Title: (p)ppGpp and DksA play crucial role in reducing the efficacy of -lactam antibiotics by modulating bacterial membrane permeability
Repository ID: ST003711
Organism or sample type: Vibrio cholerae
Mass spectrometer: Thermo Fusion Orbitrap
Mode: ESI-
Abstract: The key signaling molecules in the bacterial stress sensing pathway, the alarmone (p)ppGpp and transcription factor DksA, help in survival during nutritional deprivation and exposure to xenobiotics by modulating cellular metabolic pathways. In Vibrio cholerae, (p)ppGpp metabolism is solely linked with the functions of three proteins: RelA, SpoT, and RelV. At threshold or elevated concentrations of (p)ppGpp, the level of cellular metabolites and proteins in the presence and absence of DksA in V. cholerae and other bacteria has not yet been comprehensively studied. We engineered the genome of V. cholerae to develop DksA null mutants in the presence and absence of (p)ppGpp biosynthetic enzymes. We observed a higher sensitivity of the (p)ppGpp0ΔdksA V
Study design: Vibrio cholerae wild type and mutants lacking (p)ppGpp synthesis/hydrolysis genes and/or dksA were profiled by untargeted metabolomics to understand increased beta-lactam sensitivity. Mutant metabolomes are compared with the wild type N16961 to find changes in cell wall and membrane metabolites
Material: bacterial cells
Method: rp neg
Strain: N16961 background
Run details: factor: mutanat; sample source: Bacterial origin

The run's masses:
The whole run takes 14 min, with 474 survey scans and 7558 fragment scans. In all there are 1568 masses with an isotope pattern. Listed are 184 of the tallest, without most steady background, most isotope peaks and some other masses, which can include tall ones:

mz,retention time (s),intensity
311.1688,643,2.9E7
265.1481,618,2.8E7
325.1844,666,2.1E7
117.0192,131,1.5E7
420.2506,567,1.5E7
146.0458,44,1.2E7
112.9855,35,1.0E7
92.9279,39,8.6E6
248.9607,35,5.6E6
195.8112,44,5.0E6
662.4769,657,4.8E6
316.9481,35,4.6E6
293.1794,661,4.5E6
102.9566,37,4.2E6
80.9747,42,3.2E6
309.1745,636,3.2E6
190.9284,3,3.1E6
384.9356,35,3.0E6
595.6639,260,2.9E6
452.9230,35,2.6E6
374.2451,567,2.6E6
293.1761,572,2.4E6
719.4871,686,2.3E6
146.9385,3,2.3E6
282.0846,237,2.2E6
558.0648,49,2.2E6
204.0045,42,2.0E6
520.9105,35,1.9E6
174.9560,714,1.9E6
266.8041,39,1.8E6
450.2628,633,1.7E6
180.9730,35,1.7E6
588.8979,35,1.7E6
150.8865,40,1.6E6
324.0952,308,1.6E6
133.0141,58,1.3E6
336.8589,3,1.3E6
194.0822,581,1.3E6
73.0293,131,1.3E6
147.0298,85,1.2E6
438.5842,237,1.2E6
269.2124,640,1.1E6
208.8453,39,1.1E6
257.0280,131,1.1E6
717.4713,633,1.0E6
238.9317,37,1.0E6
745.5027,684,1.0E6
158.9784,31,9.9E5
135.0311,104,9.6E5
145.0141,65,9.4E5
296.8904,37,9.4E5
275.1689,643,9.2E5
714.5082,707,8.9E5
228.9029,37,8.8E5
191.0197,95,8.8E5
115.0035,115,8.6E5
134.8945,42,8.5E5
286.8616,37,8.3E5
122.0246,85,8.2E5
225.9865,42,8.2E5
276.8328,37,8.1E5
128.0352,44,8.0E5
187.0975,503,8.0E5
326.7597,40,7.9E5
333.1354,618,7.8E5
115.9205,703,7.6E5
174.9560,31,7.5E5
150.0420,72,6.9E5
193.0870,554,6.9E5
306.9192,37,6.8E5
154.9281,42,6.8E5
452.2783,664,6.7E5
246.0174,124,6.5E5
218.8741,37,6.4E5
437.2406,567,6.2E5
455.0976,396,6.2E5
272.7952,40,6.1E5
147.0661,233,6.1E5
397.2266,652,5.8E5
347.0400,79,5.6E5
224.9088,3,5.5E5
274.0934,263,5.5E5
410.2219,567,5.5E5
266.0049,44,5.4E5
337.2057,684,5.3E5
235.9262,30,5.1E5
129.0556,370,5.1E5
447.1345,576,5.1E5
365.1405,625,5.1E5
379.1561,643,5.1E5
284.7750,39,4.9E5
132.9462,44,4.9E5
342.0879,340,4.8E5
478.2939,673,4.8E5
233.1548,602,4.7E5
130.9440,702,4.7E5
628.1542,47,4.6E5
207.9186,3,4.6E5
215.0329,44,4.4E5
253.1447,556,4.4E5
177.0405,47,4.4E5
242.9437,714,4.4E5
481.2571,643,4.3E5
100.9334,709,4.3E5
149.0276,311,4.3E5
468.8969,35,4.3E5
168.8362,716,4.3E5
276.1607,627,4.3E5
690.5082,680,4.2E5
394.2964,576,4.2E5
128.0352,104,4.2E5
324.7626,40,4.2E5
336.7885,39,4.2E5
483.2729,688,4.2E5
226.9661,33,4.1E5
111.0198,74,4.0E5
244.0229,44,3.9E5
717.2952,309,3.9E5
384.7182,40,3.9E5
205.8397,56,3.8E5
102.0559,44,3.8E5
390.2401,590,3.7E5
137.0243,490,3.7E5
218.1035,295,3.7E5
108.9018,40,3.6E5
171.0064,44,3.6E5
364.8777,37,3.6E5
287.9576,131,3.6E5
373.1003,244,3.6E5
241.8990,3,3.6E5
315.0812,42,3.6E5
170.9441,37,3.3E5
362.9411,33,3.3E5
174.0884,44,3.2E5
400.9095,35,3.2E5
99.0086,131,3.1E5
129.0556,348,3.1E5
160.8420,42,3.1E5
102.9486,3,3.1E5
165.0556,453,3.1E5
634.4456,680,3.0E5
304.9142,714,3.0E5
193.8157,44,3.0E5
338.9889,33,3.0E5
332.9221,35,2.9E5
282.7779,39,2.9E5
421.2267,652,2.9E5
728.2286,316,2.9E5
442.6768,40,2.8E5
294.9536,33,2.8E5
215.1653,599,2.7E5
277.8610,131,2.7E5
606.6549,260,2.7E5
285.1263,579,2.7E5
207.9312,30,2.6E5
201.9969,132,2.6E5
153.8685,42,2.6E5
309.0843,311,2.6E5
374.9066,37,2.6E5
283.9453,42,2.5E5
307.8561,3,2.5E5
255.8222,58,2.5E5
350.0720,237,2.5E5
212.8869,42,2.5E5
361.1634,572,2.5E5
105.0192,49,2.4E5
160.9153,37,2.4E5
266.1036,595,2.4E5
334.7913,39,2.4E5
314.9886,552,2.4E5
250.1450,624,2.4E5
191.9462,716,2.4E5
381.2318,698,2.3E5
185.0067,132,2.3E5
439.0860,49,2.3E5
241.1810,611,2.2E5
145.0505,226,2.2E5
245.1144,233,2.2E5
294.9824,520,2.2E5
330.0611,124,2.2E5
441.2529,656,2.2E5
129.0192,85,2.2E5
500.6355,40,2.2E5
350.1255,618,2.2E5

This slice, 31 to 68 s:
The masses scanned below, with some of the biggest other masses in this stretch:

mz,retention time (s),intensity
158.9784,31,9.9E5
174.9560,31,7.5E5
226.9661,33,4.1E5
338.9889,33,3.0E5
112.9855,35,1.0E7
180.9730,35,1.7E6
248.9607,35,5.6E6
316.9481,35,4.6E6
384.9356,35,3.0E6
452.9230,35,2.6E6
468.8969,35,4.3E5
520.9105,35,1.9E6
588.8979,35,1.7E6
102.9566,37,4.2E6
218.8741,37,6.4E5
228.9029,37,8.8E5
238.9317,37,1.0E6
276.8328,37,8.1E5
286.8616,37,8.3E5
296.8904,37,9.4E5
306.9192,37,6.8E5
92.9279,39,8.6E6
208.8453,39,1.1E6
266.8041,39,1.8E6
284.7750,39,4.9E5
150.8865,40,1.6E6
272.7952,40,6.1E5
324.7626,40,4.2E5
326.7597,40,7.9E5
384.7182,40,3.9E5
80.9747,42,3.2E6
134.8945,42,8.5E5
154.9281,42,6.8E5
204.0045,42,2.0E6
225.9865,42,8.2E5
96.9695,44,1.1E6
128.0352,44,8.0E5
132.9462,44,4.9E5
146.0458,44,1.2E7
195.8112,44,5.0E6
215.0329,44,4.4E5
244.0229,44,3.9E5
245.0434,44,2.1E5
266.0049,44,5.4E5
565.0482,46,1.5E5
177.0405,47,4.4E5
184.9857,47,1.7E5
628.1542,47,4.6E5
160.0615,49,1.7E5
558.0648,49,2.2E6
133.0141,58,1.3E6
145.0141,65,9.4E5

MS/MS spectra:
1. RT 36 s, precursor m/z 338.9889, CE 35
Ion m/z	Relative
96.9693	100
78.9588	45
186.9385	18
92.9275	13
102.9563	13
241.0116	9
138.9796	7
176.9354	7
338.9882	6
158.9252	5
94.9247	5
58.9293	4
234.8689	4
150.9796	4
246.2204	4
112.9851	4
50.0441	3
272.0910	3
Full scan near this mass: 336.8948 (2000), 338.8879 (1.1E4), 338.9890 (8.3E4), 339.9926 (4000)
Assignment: Likely formula C6H14O12P2 ([M-H]-, ion C6H13O12P2-).
Peaks: 338.9882: C6H13O12P2- precursor | 241.0116: C6H10O8P- (loss of H3PO4) | 138.9796: C2H4O5P- | 96.9693: H2O4P- | 78.9588: O3P-

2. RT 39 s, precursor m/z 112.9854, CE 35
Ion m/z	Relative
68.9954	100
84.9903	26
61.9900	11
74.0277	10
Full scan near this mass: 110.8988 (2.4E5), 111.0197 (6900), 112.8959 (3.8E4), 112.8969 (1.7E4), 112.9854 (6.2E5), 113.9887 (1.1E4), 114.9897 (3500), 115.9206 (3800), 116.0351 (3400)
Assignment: Composition C2F3O2-; not identified further.
Peaks: 84.9903: CF3O- (loss of CO) | 68.9954: CF3- (loss of CO2)

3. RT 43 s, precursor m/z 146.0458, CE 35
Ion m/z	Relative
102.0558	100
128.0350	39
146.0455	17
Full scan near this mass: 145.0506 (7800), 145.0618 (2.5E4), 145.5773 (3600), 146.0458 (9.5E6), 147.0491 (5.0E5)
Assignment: Composition C5H8NO4-; not identified further.
Peaks: 146.0455: C5H8NO4- precursor | 128.0350: C5H6NO3- (loss of H2O) | 102.0558: C4H8NO2- (loss of CO2)

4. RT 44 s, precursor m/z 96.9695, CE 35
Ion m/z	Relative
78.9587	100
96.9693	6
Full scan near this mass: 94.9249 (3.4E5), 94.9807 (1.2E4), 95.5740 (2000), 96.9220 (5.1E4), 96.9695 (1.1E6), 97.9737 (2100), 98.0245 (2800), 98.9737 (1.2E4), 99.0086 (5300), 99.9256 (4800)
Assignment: Composition H2O4P-; not identified further. Possibly formed in the source.
Peaks: 96.9693: H2O4P- precursor | 78.9587: O3P- (loss of H2O)

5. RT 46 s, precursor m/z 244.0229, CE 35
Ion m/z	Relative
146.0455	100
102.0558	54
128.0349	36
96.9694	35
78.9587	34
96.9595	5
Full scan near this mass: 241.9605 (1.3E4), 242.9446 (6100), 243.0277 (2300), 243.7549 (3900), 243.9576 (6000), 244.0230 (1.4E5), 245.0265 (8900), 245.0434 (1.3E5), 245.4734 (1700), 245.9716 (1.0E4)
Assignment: Tentative composition C5H11NO8P-.
Peaks: 146.0455: C5H8NO4- (loss of H3PO4) | 128.0349: C5H6NO3- | 102.0558: C4H8NO2- | 96.9694: H2O4P- | 78.9587: O3P-

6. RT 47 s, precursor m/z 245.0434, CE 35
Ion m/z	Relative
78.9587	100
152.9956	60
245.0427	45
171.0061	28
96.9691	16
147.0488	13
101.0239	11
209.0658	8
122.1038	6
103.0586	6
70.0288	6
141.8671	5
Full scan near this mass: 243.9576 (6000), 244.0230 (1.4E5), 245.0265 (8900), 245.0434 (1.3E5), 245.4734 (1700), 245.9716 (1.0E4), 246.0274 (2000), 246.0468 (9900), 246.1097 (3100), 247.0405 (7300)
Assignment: Composition C6H14O8P-; not identified further.
Peaks: 245.0427: C6H14O8P- precursor | 171.0061: C3H8O6P- (loss of C3H6O2) | 152.9956: C3H6O5P- (loss of C3H8O3) | 101.0239: C4H5O3- | 96.9691: H2O4P- | 78.9587: O3P-

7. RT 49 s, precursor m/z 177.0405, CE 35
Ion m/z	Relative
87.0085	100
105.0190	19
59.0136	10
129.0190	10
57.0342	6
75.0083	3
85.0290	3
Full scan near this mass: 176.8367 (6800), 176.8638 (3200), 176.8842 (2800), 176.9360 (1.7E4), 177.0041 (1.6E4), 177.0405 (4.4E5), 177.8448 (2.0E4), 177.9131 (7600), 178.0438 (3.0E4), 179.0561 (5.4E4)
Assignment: [M-H]- of 2-keto-3-deoxy-d-gluconic acid (C6H10O6); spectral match. O=C(O)C(=O)CC(O)C(O)CO.
Peaks: 129.0190: C5H5O4- (loss of CH4O2) | 87.0085: C3H3O3- (loss of C3H6O3) | 85.0290: C4H5O2- (loss of C2H4O4) | 59.0136: C2H3O2- acetate or sugar cross-ring ion | 57.0342: C3H5O-

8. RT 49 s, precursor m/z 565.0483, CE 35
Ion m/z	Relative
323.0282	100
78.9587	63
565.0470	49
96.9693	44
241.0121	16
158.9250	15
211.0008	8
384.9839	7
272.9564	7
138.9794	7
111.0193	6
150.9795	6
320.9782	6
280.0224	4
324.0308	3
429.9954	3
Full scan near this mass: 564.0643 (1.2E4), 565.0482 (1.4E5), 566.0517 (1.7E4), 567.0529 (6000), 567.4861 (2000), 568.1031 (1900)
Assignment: Level 2: Uridine diphosphate glucose | C15H24N2O17P2 | [M-H]- | C1(O)C(O)C(CO)OC(OP(=O)(O)OP(=O)(O)OCC2OC(n3ccc(O)nc3=O)C(O)C2O)C1O A positional isomer or stereoisomer could give the same spectrum.
Peaks: 565.0470: C15H23N2O17P2- precursor | 384.9839: C9H11N2O11P2- | 323.0282: C9H12N2O9P- | 320.9782: C6H11O11P2- | 280.0224: C8H11NO8P- | 272.9564: C5H7O9P2- | 241.0121: C6H10O8P- | 211.0008: C5H8O7P- | 150.9795: C3H4O5P- | 138.9794: C2H4O5P- | 111.0193: C4H3N2O2- | 96.9693: H2O4P- | 78.9587: O3P-

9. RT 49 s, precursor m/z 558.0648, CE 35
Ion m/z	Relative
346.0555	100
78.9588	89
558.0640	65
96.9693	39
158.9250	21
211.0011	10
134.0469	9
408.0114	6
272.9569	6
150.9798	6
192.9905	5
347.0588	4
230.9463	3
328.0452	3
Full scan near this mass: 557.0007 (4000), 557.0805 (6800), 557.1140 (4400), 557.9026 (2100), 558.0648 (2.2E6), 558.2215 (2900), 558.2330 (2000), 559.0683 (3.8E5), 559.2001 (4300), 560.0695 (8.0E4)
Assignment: Putatively Adenosine 5'-diphosphoribose (C15H23N5O14P2, [M-H]-): Nc1ncnc2c1ncn2C1OC(COP(=O)(O)OP(=O)(O)OCC2OC(O)C(O)C2O)C(O)C1O Alternative with the same formula: Nc1ncnc2c1ncn2C1OC(COP(=O)(O)OP(=O)(O)OCC(O)C(O)C(O)C=O)C(O)C1O.
Peaks: 558.0640: C15H22N5O14P2- precursor | 408.0114: C10H12N5O9P2- | 346.0555: C10H13N5O7P- | 328.0452: C10H11N5O6P- | 272.9569: C5H7O9P2- | 230.9463: C3H5O8P2- | 211.0011: C5H8O7P- | 192.9905: C5H6O6P- | 150.9798: C3H4O5P- | 134.0469: C5H4N5- | 96.9693: H2O4P- | 78.9588: O3P-

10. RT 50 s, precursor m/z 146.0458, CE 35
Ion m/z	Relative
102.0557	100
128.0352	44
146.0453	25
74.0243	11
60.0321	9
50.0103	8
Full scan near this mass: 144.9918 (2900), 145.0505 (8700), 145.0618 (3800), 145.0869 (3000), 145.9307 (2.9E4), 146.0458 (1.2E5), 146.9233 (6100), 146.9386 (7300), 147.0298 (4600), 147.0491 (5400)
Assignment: Composition C5H8NO4-; not identified further. Likely class: Carboxylic acids and derivatives.
Peaks: 146.0453: C5H8NO4- precursor | 128.0352: C5H6NO3- (loss of H2O) | 102.0557: C4H8NO2- (loss of CO2) | 74.0243: C2H4NO2- (loss of C3H4O2)

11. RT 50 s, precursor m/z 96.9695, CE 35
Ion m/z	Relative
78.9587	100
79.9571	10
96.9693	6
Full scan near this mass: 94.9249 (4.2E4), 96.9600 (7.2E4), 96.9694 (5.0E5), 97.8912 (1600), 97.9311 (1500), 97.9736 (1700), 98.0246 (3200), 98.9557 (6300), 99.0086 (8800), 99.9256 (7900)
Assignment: Composition H2O4P-; not identified further. Possibly formed in the source.
Peaks: 96.9693: H2O4P- precursor | 78.9587: O3P- (loss of H2O)

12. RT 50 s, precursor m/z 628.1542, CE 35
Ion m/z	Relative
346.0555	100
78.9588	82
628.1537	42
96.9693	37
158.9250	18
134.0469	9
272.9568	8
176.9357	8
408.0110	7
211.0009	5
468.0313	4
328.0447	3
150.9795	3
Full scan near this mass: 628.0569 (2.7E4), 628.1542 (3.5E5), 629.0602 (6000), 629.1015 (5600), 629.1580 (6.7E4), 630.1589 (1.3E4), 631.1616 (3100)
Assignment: Likely formula C19H33N7O13P2 ([M-H]-, ion C19H32N7O13P2-). Likely class: Purine nucleotides.
Peaks: 628.1537: C19H32N7O13P2- precursor | 272.9568: C5H7O9P2- | 211.0009: C5H8O7P- | 134.0469: C5H4N5- | 96.9693: H2O4P- | 78.9588: O3P-

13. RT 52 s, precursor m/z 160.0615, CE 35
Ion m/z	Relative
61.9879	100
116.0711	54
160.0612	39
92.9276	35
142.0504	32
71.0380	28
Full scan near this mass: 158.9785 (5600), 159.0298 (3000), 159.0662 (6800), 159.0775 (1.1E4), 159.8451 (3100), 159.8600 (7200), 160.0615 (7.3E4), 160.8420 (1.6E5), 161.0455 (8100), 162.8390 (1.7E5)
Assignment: Composition C6H10NO4-; not identified further.
Peaks: 160.0612: C6H10NO4- precursor | 142.0504: C6H8NO3- (loss of H2O) | 116.0711: C5H10NO2- (loss of CO2)

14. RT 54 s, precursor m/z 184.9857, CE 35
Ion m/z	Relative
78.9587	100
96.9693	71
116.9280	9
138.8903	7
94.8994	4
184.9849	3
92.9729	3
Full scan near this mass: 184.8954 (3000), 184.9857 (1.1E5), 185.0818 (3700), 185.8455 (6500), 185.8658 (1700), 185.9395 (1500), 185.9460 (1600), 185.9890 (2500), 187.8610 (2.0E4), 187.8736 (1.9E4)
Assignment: Likely formula C3H7O7P ([M-H]-, ion C3H6O7P-).
Peaks: 184.9849: C3H6O7P- precursor | 96.9693: H2O4P- (loss of C3H4O3) | 78.9587: O3P-
Structure candidates for C3H7O7P [M-H]-, most likely first: 33% 2-phosphoglyceric acid, O=C(O)C(CO)OP(=O)(O)O | 30% 3-phosphoglyceric acid, O=C(O)C(O)COP(=O)(O)O | 4% phosphono 2,3-dihydroxypropanoate, O=C(OP(=O)(O)O)C(O)CO | 33% not listed

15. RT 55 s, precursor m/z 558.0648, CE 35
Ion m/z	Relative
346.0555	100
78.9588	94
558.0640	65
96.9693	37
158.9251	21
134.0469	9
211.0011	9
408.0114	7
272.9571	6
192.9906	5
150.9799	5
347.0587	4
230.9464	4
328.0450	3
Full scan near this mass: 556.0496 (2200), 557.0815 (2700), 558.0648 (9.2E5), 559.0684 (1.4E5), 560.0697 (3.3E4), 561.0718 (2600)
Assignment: C15H23N5O14P2, seen as [M-H]-. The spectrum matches Adenosine 5'-diphosphoribose, Nc1ncnc2c1ncn2C1OC(COP(=O)(O)OP(=O)(O)OCC2OC(O)C(O)C2O)C(O)C1O (MSI level 2). Alternative with the same formula: Nc1ncnc2c1ncn2C1OC(COP(=O)(O)OP(=O)(O)OCC(O)C(O)C(O)C=O)C(O)C1O.
Peaks: 558.0640: C15H22N5O14P2- precursor | 408.0114: C10H12N5O9P2- | 346.0555: C10H13N5O7P- | 328.0450: C10H11N5O6P- | 230.9464: C3H5O8P2- | 211.0011: C5H8O7P- | 192.9906: C5H6O6P- | 150.9799: C3H4O5P- | 134.0469: C5H4N5- | 96.9693: H2O4P- | 78.9588: O3P-

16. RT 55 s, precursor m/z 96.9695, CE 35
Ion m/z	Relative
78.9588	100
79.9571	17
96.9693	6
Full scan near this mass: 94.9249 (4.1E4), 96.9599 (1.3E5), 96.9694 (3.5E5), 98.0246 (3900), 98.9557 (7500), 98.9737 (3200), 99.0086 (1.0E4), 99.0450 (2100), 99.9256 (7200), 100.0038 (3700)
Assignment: Composition H2O4P-; not identified further. Possibly formed in the source.
Peaks: 96.9693: H2O4P- precursor | 78.9588: O3P- (loss of H2O)

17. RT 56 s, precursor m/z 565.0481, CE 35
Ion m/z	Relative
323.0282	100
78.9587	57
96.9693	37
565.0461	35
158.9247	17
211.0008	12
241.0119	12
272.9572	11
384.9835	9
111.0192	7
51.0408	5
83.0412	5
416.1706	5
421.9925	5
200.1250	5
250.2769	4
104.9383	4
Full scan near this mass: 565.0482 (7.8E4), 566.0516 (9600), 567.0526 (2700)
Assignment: C15H24N2O17P2, seen as [M-H]-. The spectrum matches Uridine diphosphate glucose, n1c(O)ccn(C2OC(COP(=O)(O)OP(=O)(O)OC3OC(CO)C(O)C(O)C3O)C(O)C2O)c1=O (MSI level 2). A positional isomer or stereoisomer could give the same spectrum.
Peaks: 565.0461: C15H23N2O17P2- precursor | 384.9835: C9H11N2O11P2- | 323.0282: C9H12N2O9P- | 241.0119: C6H10O8P- | 211.0008: C5H8O7P- | 111.0192: C4H3N2O2- | 96.9693: H2O4P- | 78.9587: O3P-

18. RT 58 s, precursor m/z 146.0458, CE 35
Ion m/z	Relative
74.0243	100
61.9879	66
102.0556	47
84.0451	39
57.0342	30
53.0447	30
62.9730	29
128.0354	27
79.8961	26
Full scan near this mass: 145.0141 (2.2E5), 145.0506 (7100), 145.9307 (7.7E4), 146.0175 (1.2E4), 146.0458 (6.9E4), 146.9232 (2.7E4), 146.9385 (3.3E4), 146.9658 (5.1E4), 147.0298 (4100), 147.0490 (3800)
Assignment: Composition C5H8NO4-; not identified further.
Peaks: 128.0354: C5H6NO3- (loss of H2O) | 102.0556: C4H8NO2- (loss of CO2) | 84.0451: C4H6NO- (loss of CH2O3) | 74.0243: C2H4NO2- (loss of C3H4O2) | 57.0342: C3H5O- (loss of C2H3NO3)

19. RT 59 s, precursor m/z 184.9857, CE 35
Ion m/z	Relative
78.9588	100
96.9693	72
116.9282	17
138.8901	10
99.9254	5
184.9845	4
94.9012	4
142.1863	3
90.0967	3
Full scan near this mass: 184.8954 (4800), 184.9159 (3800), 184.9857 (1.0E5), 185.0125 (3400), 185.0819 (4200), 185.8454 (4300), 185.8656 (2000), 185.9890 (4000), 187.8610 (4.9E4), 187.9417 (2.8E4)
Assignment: Likely formula C3H7O7P ([M-H]-, ion C3H6O7P-).
Peaks: 184.9845: C3H6O7P- precursor | 96.9693: H2O4P- (loss of C3H4O3) | 78.9588: O3P-
Structure candidates for C3H7O7P [M-H]-, most likely first: 34% 2-phosphoglyceric acid, O=C(O)C(CO)OP(=O)(O)O | 30% 3-phosphoglyceric acid, O=C(O)C(O)COP(=O)(O)O | 4% phosphono 2,3-dihydroxypropanoate, O=C(OP(=O)(O)O)C(O)CO | 32% not listed

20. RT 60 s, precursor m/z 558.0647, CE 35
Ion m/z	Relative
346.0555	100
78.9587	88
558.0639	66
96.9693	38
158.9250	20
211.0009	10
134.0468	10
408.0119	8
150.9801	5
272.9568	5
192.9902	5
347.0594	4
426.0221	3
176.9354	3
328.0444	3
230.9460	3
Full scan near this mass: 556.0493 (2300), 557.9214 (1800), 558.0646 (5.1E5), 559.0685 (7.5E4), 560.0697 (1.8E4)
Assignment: C15H23N5O14P2, seen as [M-H]-. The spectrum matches Adenosine 5'-diphosphoribose, Nc1ncnc2c1ncn2C1OC(COP(=O)(O)OP(=O)(O)OCC2OC(O)C(O)C2O)C(O)C1O (MSI level 2). The isomer Nc1ncnc2c1ncn2C1OC(COP(=O)(O)OP(=O)(O)OCC(O)C(O)C(O)C=O)C(O)C1O fits about as well.
Peaks: 558.0639: C15H22N5O14P2- precursor | 426.0221: C10H14N5O10P2- | 408.0119: C10H12N5O9P2- | 346.0555: C10H13N5O7P- | 272.9568: C5H7O9P2- | 230.9460: C3H5O8P2- | 211.0009: C5H8O7P- | 192.9902: C5H6O6P- | 150.9801: C3H4O5P- | 134.0468: C5H4N5- | 96.9693: H2O4P- | 78.9587: O3P-

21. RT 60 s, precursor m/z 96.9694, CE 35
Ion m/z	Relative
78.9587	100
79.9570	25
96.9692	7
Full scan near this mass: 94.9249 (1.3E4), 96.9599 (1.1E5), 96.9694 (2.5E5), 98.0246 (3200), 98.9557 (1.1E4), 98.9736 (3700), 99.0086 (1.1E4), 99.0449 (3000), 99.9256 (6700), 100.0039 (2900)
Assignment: Composition H2O4P-; not identified further. Possibly formed in the source.
Peaks: 96.9692: H2O4P- precursor | 78.9587: O3P- (loss of H2O)

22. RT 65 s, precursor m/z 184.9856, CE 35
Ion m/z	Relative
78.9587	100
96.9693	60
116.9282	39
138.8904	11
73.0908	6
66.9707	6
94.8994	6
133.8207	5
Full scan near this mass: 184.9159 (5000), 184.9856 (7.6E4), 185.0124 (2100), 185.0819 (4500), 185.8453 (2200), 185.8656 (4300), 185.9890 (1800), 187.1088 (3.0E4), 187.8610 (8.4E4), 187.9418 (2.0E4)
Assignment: Likely formula C3H7O7P ([M-H]-, ion C3H6O7P-).
Peaks: 96.9693: H2O4P- (loss of C3H4O3) | 78.9587: O3P-
Structure candidates for C3H7O7P [M-H]-, most likely first: 34% 2-phosphoglyceric acid, O=C(O)C(CO)OP(=O)(O)O | 30% 3-phosphoglyceric acid, O=C(O)C(O)COP(=O)(O)O | 4% phosphono 2,3-dihydroxypropanoate, O=C(OP(=O)(O)O)C(O)CO | 32% not listed

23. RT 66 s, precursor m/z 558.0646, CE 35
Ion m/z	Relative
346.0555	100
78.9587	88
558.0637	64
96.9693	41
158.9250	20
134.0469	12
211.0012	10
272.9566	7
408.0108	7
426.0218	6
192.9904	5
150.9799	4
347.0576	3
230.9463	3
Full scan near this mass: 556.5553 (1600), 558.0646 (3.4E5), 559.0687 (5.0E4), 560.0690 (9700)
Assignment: Level 2: Adenosine 5'-diphosphoribose | C15H23N5O14P2 | [M-H]- | Nc1ncnc2c1ncn2C1OC(COP(=O)(O)OP(=O)(O)OCC2OC(O)C(O)C2O)C(O)C1O Alternative with the same formula: Nc1ncnc2c1ncn2C1OC(COP(=O)(O)OP(=O)(O)OCC(O)C(O)C(O)C=O)C(O)C1O.
Peaks: 558.0637: C15H22N5O14P2- precursor | 426.0218: C10H14N5O10P2- | 346.0555: C10H13N5O7P- | 272.9566: C5H7O9P2- | 230.9463: C3H5O8P2- | 211.0012: C5H8O7P- | 192.9904: C5H6O6P- | 150.9799: C3H4O5P- | 134.0469: C5H4N5- | 96.9693: H2O4P- | 78.9587: O3P-

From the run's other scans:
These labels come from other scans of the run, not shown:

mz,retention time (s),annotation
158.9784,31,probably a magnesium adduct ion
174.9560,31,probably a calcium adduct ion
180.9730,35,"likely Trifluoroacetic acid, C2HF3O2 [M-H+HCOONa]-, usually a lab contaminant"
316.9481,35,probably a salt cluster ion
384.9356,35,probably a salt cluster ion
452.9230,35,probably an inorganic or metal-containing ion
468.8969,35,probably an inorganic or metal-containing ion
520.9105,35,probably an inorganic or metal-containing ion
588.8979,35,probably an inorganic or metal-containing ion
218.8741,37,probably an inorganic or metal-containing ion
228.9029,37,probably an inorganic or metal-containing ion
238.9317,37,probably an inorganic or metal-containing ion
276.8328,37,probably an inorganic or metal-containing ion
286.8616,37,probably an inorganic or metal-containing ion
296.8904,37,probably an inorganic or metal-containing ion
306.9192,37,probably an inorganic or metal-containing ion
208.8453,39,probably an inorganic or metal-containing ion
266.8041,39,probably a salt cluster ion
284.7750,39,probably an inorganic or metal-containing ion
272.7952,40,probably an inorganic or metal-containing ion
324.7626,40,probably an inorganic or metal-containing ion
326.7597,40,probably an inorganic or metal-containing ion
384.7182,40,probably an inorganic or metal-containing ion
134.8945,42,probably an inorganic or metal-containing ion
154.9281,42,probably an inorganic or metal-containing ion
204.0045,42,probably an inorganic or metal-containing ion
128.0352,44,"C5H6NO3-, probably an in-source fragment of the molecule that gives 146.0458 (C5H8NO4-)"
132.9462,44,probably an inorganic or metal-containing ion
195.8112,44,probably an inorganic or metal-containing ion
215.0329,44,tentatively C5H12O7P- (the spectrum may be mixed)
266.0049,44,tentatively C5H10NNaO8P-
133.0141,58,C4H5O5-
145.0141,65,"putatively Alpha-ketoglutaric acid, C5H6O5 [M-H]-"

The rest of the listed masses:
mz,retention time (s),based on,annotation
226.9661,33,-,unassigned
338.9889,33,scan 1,probably C6H14O12P2 [M-H]-
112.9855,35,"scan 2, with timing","probably [M-H]- of the molecule that gives 180.9730 (likely Trifluoroacetic acid), usually a lab contaminant"
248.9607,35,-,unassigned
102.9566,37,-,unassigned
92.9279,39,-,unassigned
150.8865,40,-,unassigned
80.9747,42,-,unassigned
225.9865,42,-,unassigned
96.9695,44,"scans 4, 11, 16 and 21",probably H2O4P-
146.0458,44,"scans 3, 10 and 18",C5H8NO4-
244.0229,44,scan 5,tentatively C5H11NO8P-
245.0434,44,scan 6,C6H14O8P-
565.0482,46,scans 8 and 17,"putatively Uridine diphosphate glucose or an isomer, C15H24N2O17P2 [M-H]-"
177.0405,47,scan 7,"putatively 2-keto-3-deoxy-d-gluconic acid, C6H10O6 [M-H]-"
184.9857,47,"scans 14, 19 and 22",probably C3H7O7P [M-H]-
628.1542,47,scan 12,probably C19H33N7O13P2 [M-H]-
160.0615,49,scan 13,C6H10NO4-
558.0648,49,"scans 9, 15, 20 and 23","putatively Adenosine 5'-diphosphoribose or an isomer, C15H23N5O14P2 [M-H]-"

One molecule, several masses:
- At 35 s, 2 masses probably come from one molecule, likely Trifluoroacetic acid (C2HF3O2), usually a lab contaminant: 180.9730 [M-H+HCOONa]- and 112.9855 [M-H]-.